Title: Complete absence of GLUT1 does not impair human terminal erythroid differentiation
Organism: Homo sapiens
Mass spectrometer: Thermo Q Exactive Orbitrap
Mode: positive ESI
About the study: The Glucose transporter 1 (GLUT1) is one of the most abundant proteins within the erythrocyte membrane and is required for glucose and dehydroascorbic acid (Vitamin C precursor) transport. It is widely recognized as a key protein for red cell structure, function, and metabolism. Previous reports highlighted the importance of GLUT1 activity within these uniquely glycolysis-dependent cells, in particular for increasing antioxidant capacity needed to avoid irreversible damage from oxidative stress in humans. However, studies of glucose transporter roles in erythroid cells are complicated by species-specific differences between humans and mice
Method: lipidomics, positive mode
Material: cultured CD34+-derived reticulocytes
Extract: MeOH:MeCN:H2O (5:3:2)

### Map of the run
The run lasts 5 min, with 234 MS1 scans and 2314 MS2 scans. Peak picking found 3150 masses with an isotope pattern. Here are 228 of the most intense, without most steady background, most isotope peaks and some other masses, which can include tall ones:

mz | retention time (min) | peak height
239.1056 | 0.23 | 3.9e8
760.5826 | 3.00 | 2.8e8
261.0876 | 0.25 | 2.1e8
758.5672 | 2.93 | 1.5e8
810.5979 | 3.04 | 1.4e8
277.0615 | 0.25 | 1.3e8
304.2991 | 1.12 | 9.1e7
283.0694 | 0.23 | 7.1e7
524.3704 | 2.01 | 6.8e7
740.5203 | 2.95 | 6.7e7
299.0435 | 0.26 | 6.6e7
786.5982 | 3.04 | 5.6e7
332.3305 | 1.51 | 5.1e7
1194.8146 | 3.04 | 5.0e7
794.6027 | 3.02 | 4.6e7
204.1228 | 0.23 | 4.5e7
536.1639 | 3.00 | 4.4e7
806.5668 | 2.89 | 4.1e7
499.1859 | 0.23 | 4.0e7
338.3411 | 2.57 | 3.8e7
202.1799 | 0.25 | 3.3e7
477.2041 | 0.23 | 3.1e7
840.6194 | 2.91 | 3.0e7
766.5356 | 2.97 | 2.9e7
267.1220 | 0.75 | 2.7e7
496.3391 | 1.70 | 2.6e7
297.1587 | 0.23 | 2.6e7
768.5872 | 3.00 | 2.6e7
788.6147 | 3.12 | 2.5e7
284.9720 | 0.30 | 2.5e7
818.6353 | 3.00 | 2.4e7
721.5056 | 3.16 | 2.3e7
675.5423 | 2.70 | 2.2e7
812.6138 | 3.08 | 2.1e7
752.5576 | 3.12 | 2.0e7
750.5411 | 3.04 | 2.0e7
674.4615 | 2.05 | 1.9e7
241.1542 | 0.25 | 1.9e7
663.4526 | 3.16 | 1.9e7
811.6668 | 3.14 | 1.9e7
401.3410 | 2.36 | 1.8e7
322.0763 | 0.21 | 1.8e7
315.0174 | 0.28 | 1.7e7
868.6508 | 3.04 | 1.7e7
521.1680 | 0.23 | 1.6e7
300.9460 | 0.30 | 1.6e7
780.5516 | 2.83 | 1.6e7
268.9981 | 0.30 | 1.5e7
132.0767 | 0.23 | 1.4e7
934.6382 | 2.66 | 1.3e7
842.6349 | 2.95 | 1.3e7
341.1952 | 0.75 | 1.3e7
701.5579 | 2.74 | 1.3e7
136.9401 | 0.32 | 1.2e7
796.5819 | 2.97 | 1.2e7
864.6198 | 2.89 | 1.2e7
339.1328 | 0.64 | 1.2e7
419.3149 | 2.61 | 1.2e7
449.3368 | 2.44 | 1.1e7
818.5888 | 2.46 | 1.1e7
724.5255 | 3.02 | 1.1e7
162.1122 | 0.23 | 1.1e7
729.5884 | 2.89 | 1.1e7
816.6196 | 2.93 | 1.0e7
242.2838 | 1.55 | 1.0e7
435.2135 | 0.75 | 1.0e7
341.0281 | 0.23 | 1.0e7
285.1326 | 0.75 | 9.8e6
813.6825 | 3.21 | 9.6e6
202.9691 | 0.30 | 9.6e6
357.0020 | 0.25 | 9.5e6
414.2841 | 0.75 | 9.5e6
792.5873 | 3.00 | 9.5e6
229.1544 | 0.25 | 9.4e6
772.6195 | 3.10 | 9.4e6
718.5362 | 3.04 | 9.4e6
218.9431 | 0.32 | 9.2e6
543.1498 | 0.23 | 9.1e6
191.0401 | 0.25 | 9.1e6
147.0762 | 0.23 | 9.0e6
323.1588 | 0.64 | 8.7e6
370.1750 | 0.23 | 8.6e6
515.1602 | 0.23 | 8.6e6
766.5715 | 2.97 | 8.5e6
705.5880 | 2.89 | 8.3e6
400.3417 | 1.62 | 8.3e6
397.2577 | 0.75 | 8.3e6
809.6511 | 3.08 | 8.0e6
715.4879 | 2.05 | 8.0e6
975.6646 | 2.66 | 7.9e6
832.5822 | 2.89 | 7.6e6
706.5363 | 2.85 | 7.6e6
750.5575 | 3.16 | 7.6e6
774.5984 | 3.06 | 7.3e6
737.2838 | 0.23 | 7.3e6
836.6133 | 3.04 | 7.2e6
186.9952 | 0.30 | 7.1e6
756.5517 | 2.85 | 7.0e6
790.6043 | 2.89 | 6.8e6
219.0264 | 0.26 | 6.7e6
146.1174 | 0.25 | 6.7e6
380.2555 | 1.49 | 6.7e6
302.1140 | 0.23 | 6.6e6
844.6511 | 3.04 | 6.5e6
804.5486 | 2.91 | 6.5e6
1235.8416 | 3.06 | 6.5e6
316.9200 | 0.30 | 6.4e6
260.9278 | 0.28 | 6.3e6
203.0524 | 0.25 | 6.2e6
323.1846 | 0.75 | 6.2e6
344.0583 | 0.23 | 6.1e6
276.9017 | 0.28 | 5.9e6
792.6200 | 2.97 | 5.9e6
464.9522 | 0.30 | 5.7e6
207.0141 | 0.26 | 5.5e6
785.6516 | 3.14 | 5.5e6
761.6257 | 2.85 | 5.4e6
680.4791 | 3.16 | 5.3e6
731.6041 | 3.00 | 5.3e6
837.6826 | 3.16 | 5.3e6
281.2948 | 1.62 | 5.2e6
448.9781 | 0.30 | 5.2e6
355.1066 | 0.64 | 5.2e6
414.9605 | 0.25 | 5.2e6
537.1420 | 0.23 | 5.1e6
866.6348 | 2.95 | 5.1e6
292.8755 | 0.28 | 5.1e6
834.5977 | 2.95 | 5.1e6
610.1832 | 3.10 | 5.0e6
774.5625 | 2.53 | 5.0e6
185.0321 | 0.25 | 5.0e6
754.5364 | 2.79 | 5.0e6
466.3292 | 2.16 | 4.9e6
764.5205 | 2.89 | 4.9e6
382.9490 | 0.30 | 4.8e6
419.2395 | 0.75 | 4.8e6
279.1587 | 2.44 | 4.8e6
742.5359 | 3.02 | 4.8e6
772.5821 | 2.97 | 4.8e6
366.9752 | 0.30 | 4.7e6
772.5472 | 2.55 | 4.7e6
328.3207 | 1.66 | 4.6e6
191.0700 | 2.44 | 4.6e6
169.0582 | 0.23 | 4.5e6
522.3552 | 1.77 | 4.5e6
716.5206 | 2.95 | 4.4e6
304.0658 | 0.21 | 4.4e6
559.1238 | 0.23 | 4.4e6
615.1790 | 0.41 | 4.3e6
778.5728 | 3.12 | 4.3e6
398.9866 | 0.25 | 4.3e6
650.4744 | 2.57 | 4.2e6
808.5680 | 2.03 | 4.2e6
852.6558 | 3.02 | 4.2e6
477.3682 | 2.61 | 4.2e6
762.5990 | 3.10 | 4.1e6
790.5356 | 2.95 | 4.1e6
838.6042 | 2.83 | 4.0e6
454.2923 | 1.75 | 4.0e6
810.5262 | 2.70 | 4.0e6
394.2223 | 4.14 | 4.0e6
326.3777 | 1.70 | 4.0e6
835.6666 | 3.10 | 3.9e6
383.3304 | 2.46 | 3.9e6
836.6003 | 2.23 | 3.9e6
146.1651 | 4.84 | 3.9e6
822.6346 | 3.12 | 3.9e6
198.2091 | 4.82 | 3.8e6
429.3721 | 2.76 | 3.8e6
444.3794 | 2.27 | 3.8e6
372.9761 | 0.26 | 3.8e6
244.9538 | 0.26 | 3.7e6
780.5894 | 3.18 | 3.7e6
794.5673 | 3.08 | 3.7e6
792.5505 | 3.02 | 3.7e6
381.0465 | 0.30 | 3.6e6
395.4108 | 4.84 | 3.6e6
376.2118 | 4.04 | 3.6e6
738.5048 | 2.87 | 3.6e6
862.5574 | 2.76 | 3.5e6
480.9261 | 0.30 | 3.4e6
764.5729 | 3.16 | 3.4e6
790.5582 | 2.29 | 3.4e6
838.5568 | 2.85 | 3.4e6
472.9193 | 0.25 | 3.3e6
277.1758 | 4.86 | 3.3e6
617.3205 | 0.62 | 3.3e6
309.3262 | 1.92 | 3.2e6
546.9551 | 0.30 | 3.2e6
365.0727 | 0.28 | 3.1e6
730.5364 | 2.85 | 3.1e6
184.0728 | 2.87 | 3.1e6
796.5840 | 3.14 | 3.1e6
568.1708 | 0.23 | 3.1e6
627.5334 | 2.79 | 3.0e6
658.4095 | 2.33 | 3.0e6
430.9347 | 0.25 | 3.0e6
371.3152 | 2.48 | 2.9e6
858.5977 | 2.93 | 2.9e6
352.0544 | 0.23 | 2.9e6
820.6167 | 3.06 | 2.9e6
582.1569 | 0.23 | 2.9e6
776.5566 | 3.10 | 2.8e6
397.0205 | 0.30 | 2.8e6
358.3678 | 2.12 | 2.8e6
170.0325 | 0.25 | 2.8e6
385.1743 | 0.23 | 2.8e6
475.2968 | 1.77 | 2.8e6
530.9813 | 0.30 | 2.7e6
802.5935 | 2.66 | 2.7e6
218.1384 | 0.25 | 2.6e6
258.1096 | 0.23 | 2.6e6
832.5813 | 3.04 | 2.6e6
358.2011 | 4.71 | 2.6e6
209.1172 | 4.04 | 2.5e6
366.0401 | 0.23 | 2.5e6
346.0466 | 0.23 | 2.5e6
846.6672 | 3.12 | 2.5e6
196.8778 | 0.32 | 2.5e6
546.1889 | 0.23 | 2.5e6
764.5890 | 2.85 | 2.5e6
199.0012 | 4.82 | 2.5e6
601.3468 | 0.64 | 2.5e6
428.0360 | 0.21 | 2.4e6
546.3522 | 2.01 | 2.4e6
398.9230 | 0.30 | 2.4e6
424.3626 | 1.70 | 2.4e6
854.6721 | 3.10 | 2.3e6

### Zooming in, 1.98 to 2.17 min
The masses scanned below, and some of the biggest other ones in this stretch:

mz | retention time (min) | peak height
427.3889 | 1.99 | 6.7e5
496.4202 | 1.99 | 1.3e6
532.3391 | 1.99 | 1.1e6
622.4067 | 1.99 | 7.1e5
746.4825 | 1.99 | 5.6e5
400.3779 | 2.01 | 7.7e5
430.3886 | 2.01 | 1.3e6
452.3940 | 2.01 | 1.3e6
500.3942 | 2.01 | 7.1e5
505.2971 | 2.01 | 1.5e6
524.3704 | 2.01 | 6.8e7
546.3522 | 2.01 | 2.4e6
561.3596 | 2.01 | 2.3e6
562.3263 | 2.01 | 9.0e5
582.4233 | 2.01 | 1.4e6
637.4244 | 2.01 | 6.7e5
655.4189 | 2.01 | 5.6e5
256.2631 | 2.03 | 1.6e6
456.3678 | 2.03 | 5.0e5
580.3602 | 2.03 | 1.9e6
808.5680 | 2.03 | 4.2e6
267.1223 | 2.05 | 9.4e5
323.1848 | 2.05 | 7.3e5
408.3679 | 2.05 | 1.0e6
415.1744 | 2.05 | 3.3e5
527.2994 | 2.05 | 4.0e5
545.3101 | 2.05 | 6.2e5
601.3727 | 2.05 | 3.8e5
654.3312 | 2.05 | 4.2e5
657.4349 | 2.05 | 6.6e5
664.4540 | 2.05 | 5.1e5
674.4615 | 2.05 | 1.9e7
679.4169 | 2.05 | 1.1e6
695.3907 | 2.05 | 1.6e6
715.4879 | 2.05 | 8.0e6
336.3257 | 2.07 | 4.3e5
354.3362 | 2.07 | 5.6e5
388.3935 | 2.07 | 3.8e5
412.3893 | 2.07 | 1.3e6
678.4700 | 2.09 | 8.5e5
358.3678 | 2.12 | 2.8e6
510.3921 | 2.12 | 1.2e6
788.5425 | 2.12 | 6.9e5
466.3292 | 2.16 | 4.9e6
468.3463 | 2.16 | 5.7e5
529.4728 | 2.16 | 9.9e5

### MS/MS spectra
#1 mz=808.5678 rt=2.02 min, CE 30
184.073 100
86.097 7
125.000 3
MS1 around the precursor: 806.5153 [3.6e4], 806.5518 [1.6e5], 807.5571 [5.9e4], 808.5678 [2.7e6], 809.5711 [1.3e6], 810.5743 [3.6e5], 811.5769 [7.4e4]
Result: C42H83NO11P+; most likely C42H82NO11P as [M+H]+. No structure assigned. Confidence 0.88.
Assigned peaks: 86.097: C5H12N+; 184.073: C5H15NO4P+

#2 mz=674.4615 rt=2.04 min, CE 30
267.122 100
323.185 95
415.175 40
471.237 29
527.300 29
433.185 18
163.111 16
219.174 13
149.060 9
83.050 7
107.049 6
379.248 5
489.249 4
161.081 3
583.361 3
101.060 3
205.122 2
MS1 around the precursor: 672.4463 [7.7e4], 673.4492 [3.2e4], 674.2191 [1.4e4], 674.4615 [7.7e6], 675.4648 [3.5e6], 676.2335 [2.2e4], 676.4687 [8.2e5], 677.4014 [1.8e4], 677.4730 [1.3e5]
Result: Likely CC(C)(C)c1cc(CCC(=O)OCC(CO)(CO)COC(=O)CCc2cc(C(C)(C)C)c(O)c(C(C)(C)C)c2)cc(C(C)(C)C)c1O (C39H60O8, [M+NH4]+). Confidence 0.77. Class: Benzene and substituted derivatives.
Possible structures for C39H60O8 [M+NH4]+ (probability): CC(C)(C)c1cc(CCC(=O)OCC(CO)(CO)COC(=O)CCc2cc(C(C)(C)C)c(O)c(C(C)(C)C)c2)cc(C(C)(C)C)c1O (77%); something else (23%)
Assigned peaks: 83.050: C5H7O+; 107.049: C7H7O+ hydroxybenzyl; 149.060: C9H9O2+; 163.111: C11H15O+; 219.174: C15H23O+ (*Cc1cc(C(C)(C)C)c(O)c(C(C)(C)C)c1); 267.122: C14H19O5+; 323.185: C18H27O5+; 379.248: C22H35O5+; 433.185: C23H29O8+; 489.249: C27H37O8+

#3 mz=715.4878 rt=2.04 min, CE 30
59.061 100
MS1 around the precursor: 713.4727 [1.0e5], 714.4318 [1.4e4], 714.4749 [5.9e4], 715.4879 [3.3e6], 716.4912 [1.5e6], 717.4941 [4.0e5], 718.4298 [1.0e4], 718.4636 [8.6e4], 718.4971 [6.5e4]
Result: Ion formula probably C41H67N2O8+. This ion alone may not settle the call. Confidence 0.90.
Assigned peaks: 59.061: C2H7N2+

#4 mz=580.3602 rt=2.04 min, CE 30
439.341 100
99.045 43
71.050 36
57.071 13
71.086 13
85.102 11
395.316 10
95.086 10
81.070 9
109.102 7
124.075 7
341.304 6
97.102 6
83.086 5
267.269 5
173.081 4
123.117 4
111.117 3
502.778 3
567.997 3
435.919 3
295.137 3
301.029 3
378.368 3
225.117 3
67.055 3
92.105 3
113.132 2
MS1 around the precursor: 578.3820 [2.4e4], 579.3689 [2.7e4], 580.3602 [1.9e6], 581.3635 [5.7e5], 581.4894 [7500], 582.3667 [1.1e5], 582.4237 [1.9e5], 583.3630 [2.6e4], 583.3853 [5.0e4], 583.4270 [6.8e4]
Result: The ion is C28H55NO9P+. Confidence 1.00.
Assigned peaks: 57.071: C4H9+; 71.050: C4H7O+; 71.086: C5H11+; 81.070: C6H9+; 83.086: C6H11+; 85.102: C6H13+; 95.086: C7H11+; 97.102: C7H13+; 99.045: C5H7O2+; 109.102: C8H13+; 124.075: C7H10NO+; 267.269: C18H35O+; 395.316: C24H43O4+; 439.341: C26H47O5+

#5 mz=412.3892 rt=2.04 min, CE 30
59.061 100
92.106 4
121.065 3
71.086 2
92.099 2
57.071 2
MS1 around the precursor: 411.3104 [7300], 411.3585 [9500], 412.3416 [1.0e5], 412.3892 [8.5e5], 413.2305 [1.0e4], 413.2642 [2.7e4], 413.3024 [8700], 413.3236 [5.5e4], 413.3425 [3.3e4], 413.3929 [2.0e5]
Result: Formula candidates: C24H50N3O2+, score 0.89. The first would be C24H49N3O2 as [M+H]+. By mass alone: 59.061 C2H7N2+.

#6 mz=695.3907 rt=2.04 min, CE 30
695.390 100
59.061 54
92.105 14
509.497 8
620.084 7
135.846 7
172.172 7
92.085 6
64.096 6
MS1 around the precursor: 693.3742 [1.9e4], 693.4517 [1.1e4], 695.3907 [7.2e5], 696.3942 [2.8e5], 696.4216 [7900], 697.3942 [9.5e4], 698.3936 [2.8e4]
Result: Comes out with scan 2, and together they fit one molecule, C39H60O8, as [M+NH4]+ there and [M+K]+ here. The ion is then C39H60KO8+.

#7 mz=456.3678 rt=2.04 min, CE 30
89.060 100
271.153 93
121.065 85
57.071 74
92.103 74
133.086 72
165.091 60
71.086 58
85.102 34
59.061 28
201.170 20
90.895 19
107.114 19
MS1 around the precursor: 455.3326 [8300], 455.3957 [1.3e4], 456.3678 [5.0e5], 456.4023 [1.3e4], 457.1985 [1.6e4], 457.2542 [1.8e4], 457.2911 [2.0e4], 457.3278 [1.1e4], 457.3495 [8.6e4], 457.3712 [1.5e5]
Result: C26H50NO5+; most likely C26H46O5 as [M+NH4]+. No structure assigned. Confidence 0.92.
Assigned peaks: 57.071: C4H9+; 71.086: C5H11+; 85.102: C6H13+; 121.065: C8H9O+; 165.091: C10H13O2+

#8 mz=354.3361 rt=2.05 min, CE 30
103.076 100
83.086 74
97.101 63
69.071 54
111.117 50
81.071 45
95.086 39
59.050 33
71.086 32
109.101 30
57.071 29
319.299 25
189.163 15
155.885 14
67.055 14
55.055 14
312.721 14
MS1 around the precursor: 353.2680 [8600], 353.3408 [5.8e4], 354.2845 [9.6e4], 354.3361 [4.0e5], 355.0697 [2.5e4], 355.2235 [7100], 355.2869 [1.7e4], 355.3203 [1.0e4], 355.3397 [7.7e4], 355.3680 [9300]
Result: The ion is C22H44NO2+. Confidence 0.99.
Assigned peaks: 55.055: C4H7+; 57.071: C4H9+; 59.050: C3H7O+; 67.055: C5H7+; 69.071: C5H9+; 71.086: C5H11+; 81.071: C6H9+; 83.086: C6H11+; 95.086: C7H11+; 97.101: C7H13+; 103.076: C5H11O2+; 109.101: C8H13+; 111.117: C8H15+

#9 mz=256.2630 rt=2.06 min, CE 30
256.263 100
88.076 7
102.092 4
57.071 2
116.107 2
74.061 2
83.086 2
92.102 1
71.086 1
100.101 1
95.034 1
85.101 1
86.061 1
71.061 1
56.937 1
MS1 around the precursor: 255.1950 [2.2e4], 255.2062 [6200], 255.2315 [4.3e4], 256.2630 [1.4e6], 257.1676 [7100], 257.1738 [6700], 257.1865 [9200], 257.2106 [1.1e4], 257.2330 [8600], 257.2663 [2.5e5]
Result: [M+H]+ of C16H33NO; a weak lead is Palmitamide, CCCCCCCCCCCCCCCC(N)=O or something close to it. Confidence 0.54. Class: Fatty Acyls.
Assigned peaks: 57.071: C4H9+; 71.086: C5H11+; 74.061: C3H8NO+; 83.086: C6H11+; 85.101: C6H13+; 86.061: C4H8NO+; 88.076: C4H10NO+; 102.092: C5H12NO+; 116.107: C6H14NO+; 256.263: C16H34NO+ precursor

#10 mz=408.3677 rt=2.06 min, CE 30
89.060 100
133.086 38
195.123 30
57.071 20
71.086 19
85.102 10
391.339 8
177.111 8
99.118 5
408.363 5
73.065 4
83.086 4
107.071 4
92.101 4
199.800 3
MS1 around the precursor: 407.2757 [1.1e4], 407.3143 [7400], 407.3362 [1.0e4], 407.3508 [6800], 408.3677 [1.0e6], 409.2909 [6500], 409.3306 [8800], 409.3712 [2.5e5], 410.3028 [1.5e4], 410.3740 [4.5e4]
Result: [M+NH4]+ of C22H46O5; a weak lead is 2-[2-[2-(2-tetradecoxyethoxy)ethoxy]ethoxy]ethanol, CCCCCCCCCCCCCCOCCOCCOCCOCCO or something close to it. Confidence 0.52. Class: Organooxygen compounds.
Possible structures for C22H46O5 [M+NH4]+ (probability): 2-[2-[2-(2-tetradecoxyethoxy)ethoxy]ethoxy]ethanol, CCCCCCCCCCCCCCOCCOCCOCCOCCO (40%); something else (60%)
Assigned peaks: 57.071: C4H9+; 71.086: C5H11+; 73.065: C4H9O+; 83.086: C6H11+; 85.102: C6H13+; 99.118: C7H15+; 107.071: C4H11O3+; 195.123: C8H19O5+

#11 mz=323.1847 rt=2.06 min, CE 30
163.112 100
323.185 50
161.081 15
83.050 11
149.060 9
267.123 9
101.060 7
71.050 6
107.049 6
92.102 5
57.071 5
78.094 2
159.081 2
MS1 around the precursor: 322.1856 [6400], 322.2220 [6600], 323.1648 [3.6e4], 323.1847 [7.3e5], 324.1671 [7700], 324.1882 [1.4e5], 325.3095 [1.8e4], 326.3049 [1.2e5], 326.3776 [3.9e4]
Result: Appears at about the same time as scan 2, whose fragments include this mass, so it may be a piece broken off in the ion source. Without that clue: Ion formula probably C18H27O5+. Confidence 0.60.
Assigned peaks: 57.071: C4H9+; 71.050: C4H7O+; 83.050: C5H7O+; 101.060: C5H9O2+; 107.049: C7H7O+; 149.060: C9H9O2+; 161.081: C7H13O4+; 163.112: C11H15O+; 267.123: C14H19O5+; 323.185: C18H27O5+ precursor

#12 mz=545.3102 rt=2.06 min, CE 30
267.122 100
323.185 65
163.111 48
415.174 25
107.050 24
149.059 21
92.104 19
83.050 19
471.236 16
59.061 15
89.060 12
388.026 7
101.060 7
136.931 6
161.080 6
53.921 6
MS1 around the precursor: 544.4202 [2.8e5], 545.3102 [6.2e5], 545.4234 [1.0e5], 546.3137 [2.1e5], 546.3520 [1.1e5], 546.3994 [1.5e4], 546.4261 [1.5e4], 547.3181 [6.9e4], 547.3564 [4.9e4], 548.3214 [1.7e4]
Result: By mass alone: 107.050 C7H7O+, 101.060 C5H9O2+, 89.060 C4H9O2+, 83.050 C5H7O+, 59.061 C2H7N2+.

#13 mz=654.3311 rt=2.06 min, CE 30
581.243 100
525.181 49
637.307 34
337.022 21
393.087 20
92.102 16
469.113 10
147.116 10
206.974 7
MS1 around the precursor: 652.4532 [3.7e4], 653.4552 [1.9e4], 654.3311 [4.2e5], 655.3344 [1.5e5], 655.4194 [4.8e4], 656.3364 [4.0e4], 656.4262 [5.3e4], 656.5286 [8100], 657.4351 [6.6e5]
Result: [M+NH4]+ of C33H50O8P2; best candidate, uncertain: CC(C)(C)c1ccc(OP2(=O)OCC3(CO2)COP(=O)(Oc2ccc(C(C)(C)C)cc2C(C)(C)C)OC3)c(C(C)(C)C)c1. Confidence 0.65. Class: Organic phosphoric acids and derivatives.
Possible structures for C33H50O8P2 [M+NH4]+ (probability): CC(C)(C)c1ccc(OP2(=O)OCC3(CO2)COP(=O)(Oc2ccc(C(C)(C)C)cc2C(C)(C)C)OC3)c(C(C)(C)C)c1 (65%); something else (35%)
Assigned peaks: 393.087: C15H23O8P2+; 525.181: C25H35O8P2+; 581.243: C29H43O8P2+; 637.307: C33H51O8P2+

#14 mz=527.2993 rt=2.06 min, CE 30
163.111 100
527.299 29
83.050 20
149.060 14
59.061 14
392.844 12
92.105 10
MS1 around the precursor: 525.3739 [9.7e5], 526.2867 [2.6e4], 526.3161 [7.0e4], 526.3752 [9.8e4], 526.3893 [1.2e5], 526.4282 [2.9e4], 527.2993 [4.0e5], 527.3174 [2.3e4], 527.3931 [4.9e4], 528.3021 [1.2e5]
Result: Ion formula probably C31H43O7+. This ion alone may not settle the call. Confidence 0.64.
Assigned peaks: 83.050: C5H7O+; 149.060: C9H9O2+; 163.111: C11H15O+; 527.299: C31H43O7+ precursor

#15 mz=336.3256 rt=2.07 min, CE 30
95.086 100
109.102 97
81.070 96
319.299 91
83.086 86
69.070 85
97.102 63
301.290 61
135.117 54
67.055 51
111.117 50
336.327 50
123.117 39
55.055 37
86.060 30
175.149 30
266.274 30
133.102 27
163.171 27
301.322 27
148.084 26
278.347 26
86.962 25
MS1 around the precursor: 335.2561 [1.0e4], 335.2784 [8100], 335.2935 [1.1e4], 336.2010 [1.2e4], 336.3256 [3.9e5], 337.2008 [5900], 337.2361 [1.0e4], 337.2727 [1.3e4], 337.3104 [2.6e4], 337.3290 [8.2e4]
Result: The ion is C22H42NO+. Confidence 0.96.
Assigned peaks: 55.055: C4H7+; 67.055: C5H7+; 69.070: C5H9+; 81.070: C6H9+; 83.086: C6H11+; 86.060: C4H8NO+; 95.086: C7H11+; 97.102: C7H13+; 109.102: C8H13+; 111.117: C8H15+; 123.117: C9H15+; 133.102: C10H13+; 135.117: C10H15+; 175.149: C13H19+; 301.290: C22H37+; 319.299: C22H39O+; 336.327: C22H42NO+ precursor

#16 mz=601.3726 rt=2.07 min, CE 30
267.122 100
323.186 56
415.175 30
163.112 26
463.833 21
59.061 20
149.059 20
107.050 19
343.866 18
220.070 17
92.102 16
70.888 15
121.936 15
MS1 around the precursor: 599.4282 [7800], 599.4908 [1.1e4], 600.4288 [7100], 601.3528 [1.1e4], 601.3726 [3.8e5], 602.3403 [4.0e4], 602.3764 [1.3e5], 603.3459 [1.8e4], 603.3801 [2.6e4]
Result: Formula candidates: C29H54N4O7P+, score 0.25. By mass alone: 107.050 C7H7O+, 59.061 C2H7N2+.

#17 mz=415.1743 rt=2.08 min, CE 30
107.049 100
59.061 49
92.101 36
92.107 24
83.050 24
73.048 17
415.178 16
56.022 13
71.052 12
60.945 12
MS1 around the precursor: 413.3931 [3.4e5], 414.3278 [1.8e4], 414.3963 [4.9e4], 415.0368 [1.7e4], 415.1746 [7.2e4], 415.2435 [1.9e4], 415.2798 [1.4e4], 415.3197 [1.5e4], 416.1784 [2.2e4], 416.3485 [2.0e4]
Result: By mass alone: 107.049 C7H7O+, 83.050 C5H7O+, 59.061 C2H7N2+. The spectrum may be mixed.

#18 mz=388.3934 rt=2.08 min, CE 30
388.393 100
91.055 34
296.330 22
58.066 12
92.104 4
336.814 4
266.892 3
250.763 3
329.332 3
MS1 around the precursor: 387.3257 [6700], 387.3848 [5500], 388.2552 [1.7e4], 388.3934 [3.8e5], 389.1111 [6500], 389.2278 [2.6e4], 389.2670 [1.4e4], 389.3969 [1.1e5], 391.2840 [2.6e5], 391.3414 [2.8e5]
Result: By mass alone: 91.055 C7H7+, 58.066 C3H8N+. Commonly read as 91.055 (benzyl or tropylium), though other structures fit.

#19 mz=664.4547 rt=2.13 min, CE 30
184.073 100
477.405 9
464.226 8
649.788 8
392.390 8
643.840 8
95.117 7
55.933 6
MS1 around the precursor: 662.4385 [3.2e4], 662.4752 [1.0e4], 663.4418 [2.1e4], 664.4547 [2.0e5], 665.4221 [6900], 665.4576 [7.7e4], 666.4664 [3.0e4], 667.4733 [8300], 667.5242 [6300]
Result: Ion formula probably C34H67NO9P+. Confidence 0.65. Class: Glycerophospholipids.
Assigned peaks: 184.073: C5H15NO4P+; 392.390: C26H50NO+

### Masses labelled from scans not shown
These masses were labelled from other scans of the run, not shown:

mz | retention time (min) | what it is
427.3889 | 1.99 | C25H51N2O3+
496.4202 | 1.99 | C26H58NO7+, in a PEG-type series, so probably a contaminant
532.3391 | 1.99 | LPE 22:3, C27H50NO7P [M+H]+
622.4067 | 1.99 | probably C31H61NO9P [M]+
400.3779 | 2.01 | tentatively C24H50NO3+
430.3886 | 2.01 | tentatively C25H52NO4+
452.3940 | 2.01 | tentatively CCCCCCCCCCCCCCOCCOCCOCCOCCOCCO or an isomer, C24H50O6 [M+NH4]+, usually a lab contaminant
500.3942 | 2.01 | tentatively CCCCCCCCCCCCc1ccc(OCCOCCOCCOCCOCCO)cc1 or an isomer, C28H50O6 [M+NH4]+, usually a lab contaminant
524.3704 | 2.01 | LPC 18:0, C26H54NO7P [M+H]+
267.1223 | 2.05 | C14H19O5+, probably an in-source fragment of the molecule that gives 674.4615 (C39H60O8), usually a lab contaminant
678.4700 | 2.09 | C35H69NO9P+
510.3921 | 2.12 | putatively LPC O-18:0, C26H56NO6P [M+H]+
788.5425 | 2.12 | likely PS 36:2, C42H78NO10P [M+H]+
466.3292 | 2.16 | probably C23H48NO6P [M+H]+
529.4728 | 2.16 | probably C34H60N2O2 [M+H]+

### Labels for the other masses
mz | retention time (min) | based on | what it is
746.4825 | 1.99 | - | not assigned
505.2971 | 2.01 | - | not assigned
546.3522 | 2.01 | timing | probably [M+Na]+ of the molecule that gives 524.3704 (LPC 18:0)
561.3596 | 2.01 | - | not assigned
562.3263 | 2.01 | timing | probably [M+K]+ of the molecule that gives 524.3704 (LPC 18:0)
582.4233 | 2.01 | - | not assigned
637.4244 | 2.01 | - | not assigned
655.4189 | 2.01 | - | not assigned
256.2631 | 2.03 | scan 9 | tentatively Palmitamide or an isomer, C16H33NO [M+H]+, usually a lab contaminant
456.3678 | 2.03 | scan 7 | probably C26H46O5 [M+NH4]+, in a PEG-type series, so probably a contaminant
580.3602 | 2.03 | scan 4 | C28H55NO9P+
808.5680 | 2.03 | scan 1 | probably C42H82NO11P [M+H]+
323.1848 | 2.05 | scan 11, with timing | C18H27O5+, probably an in-source fragment of the molecule that gives 674.4615 (C39H60O8), usually a lab contaminant
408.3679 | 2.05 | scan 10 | tentatively 2-[2-[2-(2-tetradecoxyethoxy)ethoxy]ethoxy]ethanol or an isomer, C22H46O5 [M+NH4]+, usually a lab contaminant
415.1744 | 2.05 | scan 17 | not assigned
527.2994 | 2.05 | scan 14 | tentatively C31H43O7+
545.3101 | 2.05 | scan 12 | not assigned
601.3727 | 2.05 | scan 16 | not assigned
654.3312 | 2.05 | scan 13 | tentatively CC(C)(C)c1ccc(OP2(=O)OCC3(CO2)COP(=O)(Oc2ccc(C(C)(C)C)cc2C(C)(C)C)OC3)c(C(C)(C)C)c1, C33H50O8P2 [M+NH4]+, usually a lab contaminant
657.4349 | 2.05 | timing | probably [M+H]+ of the molecule that gives 674.4615 (C39H60O8), usually a lab contaminant
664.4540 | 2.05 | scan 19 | tentatively C34H67NO9P+
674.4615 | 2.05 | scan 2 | likely CC(C)(C)c1cc(CCC(=O)OCC(CO)(CO)COC(=O)CCc2cc(C(C)(C)C)c(O)c(C(C)(C)C)c2)cc(C(C)(C)C)c1O, C39H60O8 [M+NH4]+, usually a lab contaminant
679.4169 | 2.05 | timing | probably [M+Na]+ of the molecule that gives 674.4615 (C39H60O8), usually a lab contaminant
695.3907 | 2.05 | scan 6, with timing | probably [M+K]+ of the molecule that gives 674.4615 (C39H60O8), usually a lab contaminant
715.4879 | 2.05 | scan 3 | tentatively C41H67N2O8+
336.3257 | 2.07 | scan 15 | C22H42NO+
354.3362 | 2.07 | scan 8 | C22H44NO2+
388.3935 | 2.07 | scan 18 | not assigned
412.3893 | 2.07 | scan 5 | not assigned
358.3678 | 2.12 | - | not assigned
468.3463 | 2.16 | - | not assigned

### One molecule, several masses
- At 2.01 min, 3 masses probably come from one molecule, LPC 18:0 (C26H54NO7P): 524.3704 [M+H]+, 546.3522 [M+Na]+ and 562.3263 [M+K]+.
- At 2.05 min, 6 masses probably come from one molecule, likely CC(C)(C)c1cc(CCC(=O)OCC(CO)(CO)COC(=O)CCc2cc(C(C)(C)C)c(O)c(C(C)(C)C)c2)cc(C(C)(C)C)c1O (C39H60O8), usually a lab contaminant: 674.4615 [M+NH4]+, 657.4349 [M+H]+, 679.4169 [M+Na]+, 695.3907 [M+K]+, 267.1223 fragment and 323.1848 fragment.